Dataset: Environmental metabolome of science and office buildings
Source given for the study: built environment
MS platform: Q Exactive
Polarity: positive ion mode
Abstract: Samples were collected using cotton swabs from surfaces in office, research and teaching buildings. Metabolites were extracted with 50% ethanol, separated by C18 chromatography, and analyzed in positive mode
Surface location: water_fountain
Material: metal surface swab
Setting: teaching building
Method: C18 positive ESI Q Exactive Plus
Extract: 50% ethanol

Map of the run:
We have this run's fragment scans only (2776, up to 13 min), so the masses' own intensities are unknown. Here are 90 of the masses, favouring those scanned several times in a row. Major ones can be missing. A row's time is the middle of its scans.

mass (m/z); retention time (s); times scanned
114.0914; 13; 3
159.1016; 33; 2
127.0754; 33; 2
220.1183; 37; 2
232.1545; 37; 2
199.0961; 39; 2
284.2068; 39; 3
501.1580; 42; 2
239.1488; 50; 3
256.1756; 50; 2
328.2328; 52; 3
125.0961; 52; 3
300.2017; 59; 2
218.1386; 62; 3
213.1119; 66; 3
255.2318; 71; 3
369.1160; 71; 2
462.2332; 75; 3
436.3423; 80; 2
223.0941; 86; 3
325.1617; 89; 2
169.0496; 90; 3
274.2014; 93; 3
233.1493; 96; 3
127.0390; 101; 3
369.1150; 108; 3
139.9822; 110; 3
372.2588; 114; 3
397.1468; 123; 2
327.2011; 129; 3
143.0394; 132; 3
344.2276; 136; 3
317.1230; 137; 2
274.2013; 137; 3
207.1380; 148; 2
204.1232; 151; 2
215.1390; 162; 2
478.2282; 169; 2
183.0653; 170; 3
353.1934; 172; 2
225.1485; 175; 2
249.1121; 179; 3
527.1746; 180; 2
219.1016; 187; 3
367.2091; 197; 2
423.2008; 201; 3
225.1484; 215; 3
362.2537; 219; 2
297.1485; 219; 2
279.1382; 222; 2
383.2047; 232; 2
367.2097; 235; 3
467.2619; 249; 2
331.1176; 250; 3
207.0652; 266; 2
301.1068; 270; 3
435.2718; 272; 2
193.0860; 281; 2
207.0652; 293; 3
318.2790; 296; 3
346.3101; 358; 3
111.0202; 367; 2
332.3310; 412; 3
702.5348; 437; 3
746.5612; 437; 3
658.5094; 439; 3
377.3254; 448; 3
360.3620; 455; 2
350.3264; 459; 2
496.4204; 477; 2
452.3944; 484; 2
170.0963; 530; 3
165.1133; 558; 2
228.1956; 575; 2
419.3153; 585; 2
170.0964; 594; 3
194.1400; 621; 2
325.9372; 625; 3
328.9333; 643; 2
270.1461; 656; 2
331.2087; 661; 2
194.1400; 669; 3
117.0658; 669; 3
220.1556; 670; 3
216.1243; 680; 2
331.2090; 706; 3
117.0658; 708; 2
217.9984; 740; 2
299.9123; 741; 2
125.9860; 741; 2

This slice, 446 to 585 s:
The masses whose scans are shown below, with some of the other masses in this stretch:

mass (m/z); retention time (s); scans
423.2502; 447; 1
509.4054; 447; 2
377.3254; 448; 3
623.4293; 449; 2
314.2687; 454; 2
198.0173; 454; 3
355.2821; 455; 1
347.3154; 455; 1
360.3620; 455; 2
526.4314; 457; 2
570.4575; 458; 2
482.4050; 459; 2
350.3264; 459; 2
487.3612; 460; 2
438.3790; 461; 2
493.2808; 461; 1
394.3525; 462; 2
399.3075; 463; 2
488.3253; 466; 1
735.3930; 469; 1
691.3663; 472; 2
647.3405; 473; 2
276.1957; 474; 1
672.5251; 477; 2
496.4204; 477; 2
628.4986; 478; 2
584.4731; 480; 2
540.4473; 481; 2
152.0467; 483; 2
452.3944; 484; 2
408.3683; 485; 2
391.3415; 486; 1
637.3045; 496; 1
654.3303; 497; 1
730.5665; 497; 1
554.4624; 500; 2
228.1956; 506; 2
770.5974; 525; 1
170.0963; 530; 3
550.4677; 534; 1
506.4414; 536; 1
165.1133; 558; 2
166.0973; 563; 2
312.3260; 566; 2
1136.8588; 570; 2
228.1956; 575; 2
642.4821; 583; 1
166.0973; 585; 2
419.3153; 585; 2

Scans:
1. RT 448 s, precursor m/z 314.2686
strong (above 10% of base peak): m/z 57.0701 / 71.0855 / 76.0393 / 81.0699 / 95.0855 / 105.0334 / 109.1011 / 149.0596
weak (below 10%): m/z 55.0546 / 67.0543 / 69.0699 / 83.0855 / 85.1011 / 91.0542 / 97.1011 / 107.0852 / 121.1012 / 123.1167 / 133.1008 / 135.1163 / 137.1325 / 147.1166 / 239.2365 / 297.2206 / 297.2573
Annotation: Likely N-palmitoylglycine, CCCCCCCCCCCCCCCC(=O)NCC(=O)O or a close isomer (C18H35NO3, [M+H]+). Likely class: Carboxylic acids and derivatives.
Peak formulas, by exact mass: 57.0701: C4H9+; 67.0543: C5H7+; 69.0699: C5H9+; 71.0855: C5H11+; 76.0393: C2H6NO2+; 81.0699: C6H9+; 83.0855: C6H11+; 85.1011: C6H13+; 91.0542: C7H7+; 95.0855: C7H11+; 97.1011: C7H13+; 105.0334: C7H5O+; 109.1011: C8H13+; 123.1167: C9H15+; 239.2365: C16H31O+ (loss of C2H5NO2)

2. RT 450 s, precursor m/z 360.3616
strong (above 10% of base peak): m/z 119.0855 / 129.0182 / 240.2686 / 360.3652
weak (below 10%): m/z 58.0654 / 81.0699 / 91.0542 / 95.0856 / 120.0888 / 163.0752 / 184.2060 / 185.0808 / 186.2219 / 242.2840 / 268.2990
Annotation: Fragments with one fitting formula: 129.0182 C5H5O4+, 119.0855 C9H11+, 91.0542 C7H7+, 58.0654 C3H8N+. Candidate ion formulas, none certain: C25H46N+ 0.27.

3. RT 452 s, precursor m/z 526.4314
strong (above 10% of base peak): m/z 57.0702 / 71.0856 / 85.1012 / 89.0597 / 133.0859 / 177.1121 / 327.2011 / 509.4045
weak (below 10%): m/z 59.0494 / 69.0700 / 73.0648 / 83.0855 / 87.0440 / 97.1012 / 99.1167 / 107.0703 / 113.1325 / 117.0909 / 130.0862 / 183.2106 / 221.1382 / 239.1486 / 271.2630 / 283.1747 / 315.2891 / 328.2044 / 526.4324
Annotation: Tentatively CCCCCCCCCCCCCOCCOCCOCCOCCOCCOCCOCCO or a related isomer (C27H56O8, [M+NH4]+). Likely class: Organooxygen compounds.
Peak formulas, by exact mass: 57.0702: C4H9+; 71.0856: C5H11+; 85.1012: C6H13+; 239.1486: C10H23O6+; 327.2011: C14H31O8+; 509.4045: C27H57O8+ (loss of NH3); 526.4324: precursor

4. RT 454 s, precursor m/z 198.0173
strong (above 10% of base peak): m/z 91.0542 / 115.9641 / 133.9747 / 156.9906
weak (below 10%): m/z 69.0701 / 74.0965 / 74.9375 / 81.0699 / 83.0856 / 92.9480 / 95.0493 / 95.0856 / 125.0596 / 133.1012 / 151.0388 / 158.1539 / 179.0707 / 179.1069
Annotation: No annotation.

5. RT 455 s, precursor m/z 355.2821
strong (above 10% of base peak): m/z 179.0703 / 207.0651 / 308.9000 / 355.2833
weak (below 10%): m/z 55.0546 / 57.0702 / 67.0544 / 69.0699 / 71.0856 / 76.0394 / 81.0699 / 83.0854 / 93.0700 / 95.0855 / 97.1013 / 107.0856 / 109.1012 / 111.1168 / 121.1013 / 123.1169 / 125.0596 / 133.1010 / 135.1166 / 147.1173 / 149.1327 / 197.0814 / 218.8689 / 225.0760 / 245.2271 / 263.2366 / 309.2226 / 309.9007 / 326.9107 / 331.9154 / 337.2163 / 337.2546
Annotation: Tentative composition C19H40NaO4+.
Peak formulas, by exact mass: 55.0546: C4H7+; 57.0702: C4H9+; 67.0544: C5H7+; 69.0699: C5H9+; 71.0856: C5H11+; 81.0699: C6H9+; 83.0854: C6H11+; 93.0700: C7H9+; 95.0855: C7H11+; 97.1013: C7H13+; 107.0856: C8H11+; 109.1012: C8H13+; 111.1168: C8H15+; 121.1013: C9H13+; 123.1169: C9H15+; 133.1010: C10H13+; 135.1166: C10H15+; 147.1173: C11H15+; 149.1327: C11H17+; 245.2271: C18H29+; 263.2366: C18H31O+; 355.2833: precursor

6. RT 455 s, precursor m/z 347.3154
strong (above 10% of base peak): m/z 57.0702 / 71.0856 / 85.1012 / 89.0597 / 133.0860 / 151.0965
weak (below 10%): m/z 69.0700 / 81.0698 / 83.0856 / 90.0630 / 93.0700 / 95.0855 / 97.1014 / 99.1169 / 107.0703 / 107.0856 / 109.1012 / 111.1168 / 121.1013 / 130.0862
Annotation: Likely 2-[2-(2-tetradecoxyethoxy)ethoxy]ethanol, CCCCCCCCCCCCCCOCCOCCOCCO or a close isomer (C20H42O4, [M+H]+). Likely class: Organooxygen compounds.
Peak formulas, by exact mass: 57.0702: C4H9+; 71.0856: C5H11+; 85.1012: C6H13+; 107.0703: C4H11O3+; 151.0965: C6H15O4+

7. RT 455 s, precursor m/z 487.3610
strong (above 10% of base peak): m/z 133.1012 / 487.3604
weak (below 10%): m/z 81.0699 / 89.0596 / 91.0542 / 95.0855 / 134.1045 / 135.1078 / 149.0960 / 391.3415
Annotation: Likely formula C25H52O7 ([M+Na]+, ion C25H52NaO7+). Likely class: Organooxygen compounds. Another ion of the same compound would help confirm this.
Peak formulas, by exact mass: 81.0699: C6H9+; 91.0542: C7H7+; 95.0855: C7H11+; 133.1012: C10H13+; 149.0960: C10H13O+; 391.3415: C22H47O5+ (loss of C3H5NaO2); 487.3604: precursor

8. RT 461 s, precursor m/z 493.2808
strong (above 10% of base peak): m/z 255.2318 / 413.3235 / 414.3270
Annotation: Likely formula C22H46O8S ([M+Na]+, ion C22H46NaO8S+).
Peak formulas, by exact mass: 255.2318: C16H31O2+; 413.3235: C22H46NaO5+ (loss of SO3)

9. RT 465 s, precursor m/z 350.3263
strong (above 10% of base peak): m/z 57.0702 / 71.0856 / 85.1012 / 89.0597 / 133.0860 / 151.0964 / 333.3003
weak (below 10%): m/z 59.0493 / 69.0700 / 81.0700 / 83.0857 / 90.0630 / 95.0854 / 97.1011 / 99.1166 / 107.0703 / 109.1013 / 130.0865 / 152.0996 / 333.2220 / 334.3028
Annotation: Tentatively 2-[2-(2-tridecoxyethoxy)ethoxy]ethanol, CCCCCCCCCCCCCOCCOCCOCCO or a related isomer (C19H40O4, [M+NH4]+). Likely class: Organooxygen compounds.
Peak formulas, by exact mass: 57.0702: C4H9+; 71.0856: C5H11+; 85.1012: C6H13+; 107.0703: C4H11O3+; 151.0964: C6H15O4+; 333.3003: C19H41O4+ (loss of NH3)

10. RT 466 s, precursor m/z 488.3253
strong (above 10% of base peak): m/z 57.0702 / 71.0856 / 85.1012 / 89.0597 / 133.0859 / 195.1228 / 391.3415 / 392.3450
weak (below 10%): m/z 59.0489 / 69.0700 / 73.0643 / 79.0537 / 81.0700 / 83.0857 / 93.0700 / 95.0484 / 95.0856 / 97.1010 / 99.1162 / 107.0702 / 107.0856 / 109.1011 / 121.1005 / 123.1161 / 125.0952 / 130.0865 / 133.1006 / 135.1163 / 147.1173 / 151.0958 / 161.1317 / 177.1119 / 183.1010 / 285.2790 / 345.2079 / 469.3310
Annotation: Comes out with scan 8, and the two masses fit one molecule, C22H46O8S, as [M+Na]+ there and [M+NH4]+ here. Tentatively CCCCCCCCCCCCCCOCCOCCOCCOCCOS(=O)(=O)O or a related isomer (C22H46O8S, [M+NH4]+).
Peak formulas, by exact mass: 57.0702: C4H9+; 69.0700: C5H9+; 71.0856: C5H11+; 81.0700: C6H9+; 83.0857: C6H11+; 85.1012: C6H13+; 89.0597: C4H9O2+; 93.0700: C7H9+; 95.0856: C7H11+; 97.1010: C7H13+; 107.0702: C4H11O3+; 107.0856: C8H11+; 109.1011: C8H13+; 133.0859: C6H13O3+; 133.1006: C10H13+; 151.0958: C6H15O4+; 177.1119: C8H17O4+; 183.1010: C10H15O3+; 195.1228: C8H19O5+; 391.3415: C22H47O5+ (loss of H3NO3S)

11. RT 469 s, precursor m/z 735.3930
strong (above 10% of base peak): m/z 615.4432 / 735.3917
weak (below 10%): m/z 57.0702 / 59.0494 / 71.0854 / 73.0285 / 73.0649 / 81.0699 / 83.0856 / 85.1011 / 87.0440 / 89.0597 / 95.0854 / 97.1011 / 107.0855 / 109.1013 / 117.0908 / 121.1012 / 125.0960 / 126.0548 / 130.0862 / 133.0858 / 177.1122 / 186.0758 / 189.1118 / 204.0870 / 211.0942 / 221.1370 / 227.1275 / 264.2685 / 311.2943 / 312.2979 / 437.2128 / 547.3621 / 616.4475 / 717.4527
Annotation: Fragments with one fitting formula: 133.0858 C6H13O3+, 126.0548 C6H8NO2+, 125.0960 C8H13O+, 117.0908 C6H13O2+, 109.1013 C8H13+, 107.0855 C8H11+, 97.1011 C7H13+, 95.0854 C7H11+, 89.0597 C4H9O2+, 87.0440 C4H7O2+, 83.0856 C6H11+, 81.0699 C6H9+, 73.0649 C4H9O+, 73.0285 C3H5O2+, 71.0854 C5H11+, 59.0494 C3H7O+, 57.0702 C4H9+.

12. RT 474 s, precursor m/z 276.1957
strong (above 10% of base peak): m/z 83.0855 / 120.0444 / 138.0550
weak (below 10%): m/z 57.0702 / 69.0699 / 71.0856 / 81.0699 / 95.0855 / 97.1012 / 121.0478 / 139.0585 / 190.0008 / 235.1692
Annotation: Tentatively Menthyl anthranilate, CC1CCC(C(C)C)C(OC(=O)c2ccccc2N)C1 (C17H25NO2, [M+H]+). Likely class: Prenol lipids.
Peak formulas, by exact mass: 57.0702: C4H9+; 83.0855: C6H11+; 120.0444: C7H6NO+; 138.0550: C7H8NO2+
Structure candidates for C17H25NO2 [M+H]+, most likely first: Menthyl anthranilate, CC1CCC(C(C)C)C(OC(=O)c2ccccc2N)C1 67%; Citronellyl anthranilate, CC(C)=CCCC(C)CCOC(=O)c1ccccc1N 15%; not listed 18%

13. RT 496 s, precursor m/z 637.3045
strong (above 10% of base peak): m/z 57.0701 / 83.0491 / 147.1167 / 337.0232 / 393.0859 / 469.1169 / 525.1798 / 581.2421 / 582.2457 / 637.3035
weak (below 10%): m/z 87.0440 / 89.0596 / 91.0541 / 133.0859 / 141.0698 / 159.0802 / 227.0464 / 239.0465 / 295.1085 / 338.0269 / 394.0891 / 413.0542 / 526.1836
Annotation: Tentative composition C33H51O8P2+.
Peak formulas, by exact mass: 57.0701: C4H9+; 83.0491: C5H7O+; 147.1167: C11H15+; 239.0465: C11H12O4P+; 337.0232: C11H15O8P2+; 393.0859: C15H23O8P2+; 469.1169: C21H27O8P2+; 525.1798: C25H35O8P2+; 581.2421: C29H43O8P2+ (loss of C4H8); 637.3035: precursor
Structure candidates for C33H50O8P2 [M+H]+, most likely first: CC(C)(C)c1ccc(OP2(=O)OCC3(CO2)COP(=O)(Oc2ccc(C(C)(C)C)cc2C(C)(C)C)OC3)c(C(C)(C)C)c1 47%; not listed 53%

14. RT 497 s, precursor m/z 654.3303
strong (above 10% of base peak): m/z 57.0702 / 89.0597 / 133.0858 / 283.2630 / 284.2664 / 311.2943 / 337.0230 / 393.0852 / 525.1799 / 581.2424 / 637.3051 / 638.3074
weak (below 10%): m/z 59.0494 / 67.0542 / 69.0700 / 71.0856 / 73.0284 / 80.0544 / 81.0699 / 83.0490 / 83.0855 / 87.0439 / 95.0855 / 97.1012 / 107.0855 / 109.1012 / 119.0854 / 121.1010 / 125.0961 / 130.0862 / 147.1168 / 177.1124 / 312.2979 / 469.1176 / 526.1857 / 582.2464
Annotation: Tentatively CC(C)(C)c1ccc(OP2(=O)OCC3(CO2)COP(=O)(Oc2ccc(C(C)(C)C)cc2C(C)(C)C)OC3)c(C(C)(C)C)c1 (C33H50O8P2, [M+NH4]+). This scan alone may not settle the call.
Peak formulas, by exact mass: 57.0702: C4H9+; 59.0494: C3H7O+; 69.0700: C5H9+; 71.0856: C5H11+; 73.0284: C3H5O2+; 81.0699: C6H9+; 83.0855: C6H11+; 87.0439: C4H7O2+; 95.0855: C7H11+; 97.1012: C7H13+; 107.0855: C8H11+; 109.1012: C8H13+; 125.0961: C8H13O+; 147.1168: C11H15+; 283.2630: C18H35O2+; 311.2943: C20H39O2+; 337.0230: C11H15O8P2+; 393.0852: C15H23O8P2+; 469.1176: C21H27O8P2+; 525.1799: C25H35O8P2+; 581.2424: C29H43O8P2+ (loss of C4H11N); 637.3051: C33H51O8P2+ (loss of NH3)
Structure candidates for C33H50O8P2 [M+NH4]+, most likely first: CC(C)(C)c1ccc(OP2(=O)OCC3(CO2)COP(=O)(Oc2ccc(C(C)(C)C)cc2C(C)(C)C)OC3)c(C(C)(C)C)c1 59%; not listed 41%

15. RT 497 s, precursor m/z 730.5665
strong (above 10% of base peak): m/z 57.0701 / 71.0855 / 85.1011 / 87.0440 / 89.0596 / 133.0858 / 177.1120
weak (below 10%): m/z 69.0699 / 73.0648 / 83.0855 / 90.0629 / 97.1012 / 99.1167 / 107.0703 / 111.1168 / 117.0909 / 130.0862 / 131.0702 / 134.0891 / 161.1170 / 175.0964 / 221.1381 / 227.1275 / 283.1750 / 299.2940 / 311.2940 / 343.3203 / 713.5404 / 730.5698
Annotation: Tentatively CCCCCCCCCCCCCCCOCCOCCOCCOCCOCCOCCOCCOCCOCCOCCOCCO or a related isomer (C37H76O12, [M+NH4]+). Likely class: Organooxygen compounds.
Peak formulas, by exact mass: 57.0701: C4H9+; 71.0855: C5H11+; 73.0648: C4H9O+; 83.0855: C6H11+; 85.1011: C6H13+; 87.0440: C4H7O2+; 89.0596: C4H9O2+; 97.1012: C7H13+; 117.0909: C6H13O2+; 133.0858: C6H13O3+; 177.1120: C8H17O4+; 299.2940: C19H39O2+; 713.5404: C37H77O12+ (loss of NH3); 730.5698: precursor
Structure candidates for C37H76O12 [M+NH4]+, most likely first: CCCCCCCCCCCCCCCOCCOCCOCCOCCOCCOCCOCCOCCOCCOCCOCCO 37%; not listed 63%

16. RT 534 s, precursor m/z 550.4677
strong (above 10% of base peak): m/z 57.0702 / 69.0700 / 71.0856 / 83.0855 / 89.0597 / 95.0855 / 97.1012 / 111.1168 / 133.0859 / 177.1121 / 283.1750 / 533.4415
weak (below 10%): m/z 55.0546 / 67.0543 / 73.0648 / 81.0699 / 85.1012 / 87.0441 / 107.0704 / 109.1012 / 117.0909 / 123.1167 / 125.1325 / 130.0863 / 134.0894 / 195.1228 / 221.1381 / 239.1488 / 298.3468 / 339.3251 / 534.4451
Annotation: Composition C30H64NO7+; not identified further. Likely class: Organooxygen compounds.
Peak formulas, by exact mass: 55.0546: C4H7+; 57.0702: C4H9+; 69.0700: C5H9+; 71.0856: C5H11+; 81.0699: C6H9+; 83.0855: C6H11+; 85.1012: C6H13+; 87.0441: C4H7O2+; 95.0855: C7H11+; 97.1012: C7H13+; 109.1012: C8H13+; 111.1168: C8H15+; 125.1325: C9H17+; 283.1750: C12H27O7+; 533.4415: C30H61O7+ (loss of NH3)

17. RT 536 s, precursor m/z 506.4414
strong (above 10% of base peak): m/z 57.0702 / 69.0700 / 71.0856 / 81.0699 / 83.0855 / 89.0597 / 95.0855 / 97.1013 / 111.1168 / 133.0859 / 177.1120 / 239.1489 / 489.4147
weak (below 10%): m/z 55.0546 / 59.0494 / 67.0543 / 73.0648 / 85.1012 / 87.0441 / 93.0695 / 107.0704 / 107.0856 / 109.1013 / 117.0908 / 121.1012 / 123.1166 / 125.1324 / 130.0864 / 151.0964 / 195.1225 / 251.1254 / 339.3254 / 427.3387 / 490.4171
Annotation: Composition C28H60NO6+; not identified further. Likely class: Organooxygen compounds.
Peak formulas, by exact mass: 55.0546: C4H7+; 57.0702: C4H9+; 67.0543: C5H7+; 69.0700: C5H9+; 71.0856: C5H11+; 81.0699: C6H9+; 83.0855: C6H11+; 85.1012: C6H13+; 95.0855: C7H11+; 97.1013: C7H13+; 109.1013: C8H13+; 111.1168: C8H15+; 125.1324: C9H17+; 151.0964: C6H15O4+; 239.1489: C10H23O6+; 489.4147: C28H57O6+ (loss of NH3)

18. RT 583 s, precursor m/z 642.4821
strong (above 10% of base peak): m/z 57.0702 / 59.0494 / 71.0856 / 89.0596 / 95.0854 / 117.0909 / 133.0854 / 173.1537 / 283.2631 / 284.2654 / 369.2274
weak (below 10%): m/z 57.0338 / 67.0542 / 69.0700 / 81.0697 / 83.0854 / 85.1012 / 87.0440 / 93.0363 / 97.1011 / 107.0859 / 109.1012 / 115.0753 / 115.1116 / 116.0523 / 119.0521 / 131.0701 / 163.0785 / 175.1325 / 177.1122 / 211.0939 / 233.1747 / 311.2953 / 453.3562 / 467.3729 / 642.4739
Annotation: Fragments with one fitting formula: 173.1537 C10H21O2+, 133.0854 C6H13O3+, 117.0909 C6H13O2+, 115.1116 C7H15O+, 109.1012 C8H13+, 95.0854 C7H11+, 89.0596 C4H9O2+, 87.0440 C4H7O2+, 85.1012 C6H13+, 71.0856 C5H11+, 59.0494 C3H7O+, 57.0702 C4H9+, 57.0338 C3H5O+.

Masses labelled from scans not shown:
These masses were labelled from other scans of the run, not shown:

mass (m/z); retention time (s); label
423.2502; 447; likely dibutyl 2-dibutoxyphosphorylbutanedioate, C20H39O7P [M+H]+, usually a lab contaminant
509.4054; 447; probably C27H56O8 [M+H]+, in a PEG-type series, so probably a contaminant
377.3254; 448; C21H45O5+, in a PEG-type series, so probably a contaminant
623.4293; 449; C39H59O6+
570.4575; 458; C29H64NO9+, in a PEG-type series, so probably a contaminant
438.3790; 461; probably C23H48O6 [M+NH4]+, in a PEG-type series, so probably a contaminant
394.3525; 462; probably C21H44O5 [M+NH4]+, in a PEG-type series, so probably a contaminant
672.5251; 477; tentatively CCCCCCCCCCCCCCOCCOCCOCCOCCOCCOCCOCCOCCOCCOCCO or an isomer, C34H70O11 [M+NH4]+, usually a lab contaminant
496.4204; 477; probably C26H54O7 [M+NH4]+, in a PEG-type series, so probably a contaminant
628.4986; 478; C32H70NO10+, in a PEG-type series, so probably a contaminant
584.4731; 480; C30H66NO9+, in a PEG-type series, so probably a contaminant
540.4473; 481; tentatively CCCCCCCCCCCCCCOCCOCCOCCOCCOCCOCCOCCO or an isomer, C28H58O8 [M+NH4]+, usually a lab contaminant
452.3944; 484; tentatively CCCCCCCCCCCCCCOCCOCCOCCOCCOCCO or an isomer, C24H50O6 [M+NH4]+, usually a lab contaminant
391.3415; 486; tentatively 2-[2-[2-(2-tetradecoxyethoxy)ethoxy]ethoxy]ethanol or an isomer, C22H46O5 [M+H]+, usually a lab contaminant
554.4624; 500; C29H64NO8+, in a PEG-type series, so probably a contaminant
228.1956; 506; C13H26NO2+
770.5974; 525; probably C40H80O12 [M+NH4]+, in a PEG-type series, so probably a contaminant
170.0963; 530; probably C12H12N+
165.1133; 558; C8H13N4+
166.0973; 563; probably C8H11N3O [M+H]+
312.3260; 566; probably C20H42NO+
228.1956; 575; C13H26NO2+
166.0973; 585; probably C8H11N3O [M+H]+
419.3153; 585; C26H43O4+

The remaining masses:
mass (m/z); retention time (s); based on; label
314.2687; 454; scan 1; likely N-palmitoylglycine or an isomer, C18H35NO3 [M+H]+
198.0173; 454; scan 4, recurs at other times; not assigned (perhaps background, or a peak's tail)
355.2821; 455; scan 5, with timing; probably [M+Na]+ of the molecule that gives 350.3264 (tentatively 2-[2-(2-tridecoxyethoxy)ethoxy]ethanol or an isomer), usually a lab contaminant
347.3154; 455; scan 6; likely 2-[2-(2-tetradecoxyethoxy)ethoxy]ethanol or an isomer, C20H42O4 [M+H]+, usually a lab contaminant
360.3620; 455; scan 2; not assigned
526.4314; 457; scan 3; tentatively CCCCCCCCCCCCCOCCOCCOCCOCCOCCOCCOCCO or an isomer, C27H56O8 [M+NH4]+, usually a lab contaminant
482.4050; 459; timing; probably [M+NH4]+ of the molecule that gives 487.3612 (C25H52O7)
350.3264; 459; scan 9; tentatively 2-[2-(2-tridecoxyethoxy)ethoxy]ethanol or an isomer, C19H40O4 [M+NH4]+, usually a lab contaminant
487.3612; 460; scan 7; probably C25H52O7 [M+Na]+
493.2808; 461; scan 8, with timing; probably [M+Na]+ of the molecule that gives 488.3253 (tentatively CCCCCCCCCCCCCCOCCOCCOCCOCCOS(=O)(=O)O or an isomer), usually a lab contaminant
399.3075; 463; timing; probably [M+Na]+ of the molecule that gives 394.3525 (C21H44O5), in a PEG-type series, so probably a contaminant
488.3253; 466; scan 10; tentatively CCCCCCCCCCCCCCOCCOCCOCCOCCOS(=O)(=O)O or an isomer, C22H46O8S [M+NH4]+, usually a lab contaminant
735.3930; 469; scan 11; not assigned
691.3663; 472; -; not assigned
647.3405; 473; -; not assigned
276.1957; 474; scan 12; tentatively Menthyl anthranilate, C17H25NO2 [M+H]+
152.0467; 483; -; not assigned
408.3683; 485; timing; probably [M+NH4]+ of the molecule that gives 391.3415 (C22H46O5), usually a lab contaminant
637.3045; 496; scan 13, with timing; probably [M+H]+ of the molecule that gives 654.3303 (C33H50O8P2), usually a lab contaminant
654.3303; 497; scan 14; tentatively CC(C)(C)c1ccc(OP2(=O)OCC3(CO2)COP(=O)(Oc2ccc(C(C)(C)C)cc2C(C)(C)C)OC3)c(C(C)(C)C)c1, C33H50O8P2 [M+NH4]+, usually a lab contaminant
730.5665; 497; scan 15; tentatively CCCCCCCCCCCCCCCOCCOCCOCCOCCOCCOCCOCCOCCOCCOCCOCCO or an isomer, C37H76O12 [M+NH4]+, usually a lab contaminant
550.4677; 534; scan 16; C30H64NO7+, in a PEG-type series, so probably a contaminant
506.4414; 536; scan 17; C28H60NO6+, in a PEG-type series, so probably a contaminant
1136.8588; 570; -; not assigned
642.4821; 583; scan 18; not assigned

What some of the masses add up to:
- At 459 s, 2 masses probably come from one molecule, tentatively 2-[2-(2-tridecoxyethoxy)ethoxy]ethanol or an isomer (C19H40O4), usually a lab contaminant: 350.3264 [M+NH4]+ and 355.2821 [M+Na]+.
- At 460 s, 2 masses probably come from one molecule, C25H52O7: 487.3612 [M+Na]+ and 482.4050 [M+NH4]+.
- At 462 s, 2 masses probably come from one molecule, C21H44O5, in a PEG-type series, so probably a contaminant: 394.3525 [M+NH4]+ and 399.3075 [M+Na]+.
- At 466 s, 2 masses probably come from one molecule, tentatively CCCCCCCCCCCCCCOCCOCCOCCOCCOS(=O)(=O)O or an isomer (C22H46O8S), usually a lab contaminant: 488.3253 [M+NH4]+ and 493.2808 [M+Na]+.
- At 486 s, 2 masses probably come from one molecule, tentatively 2-[2-[2-(2-tetradecoxyethoxy)ethoxy]ethoxy]ethanol or an isomer (C22H46O5), usually a lab contaminant: 391.3415 [M+H]+ and 408.3683 [M+NH4]+.
- At 497 s, 2 masses probably come from one molecule, tentatively CC(C)(C)c1ccc(OP2(=O)OCC3(CO2)COP(=O)(Oc2ccc(C(C)(C)C)cc2C(C)(C)C)OC3)c(C(C)(C)C)c1 (C33H50O8P2), usually a lab contaminant: 654.3303 [M+NH4]+ and 637.3045 [M+H]+.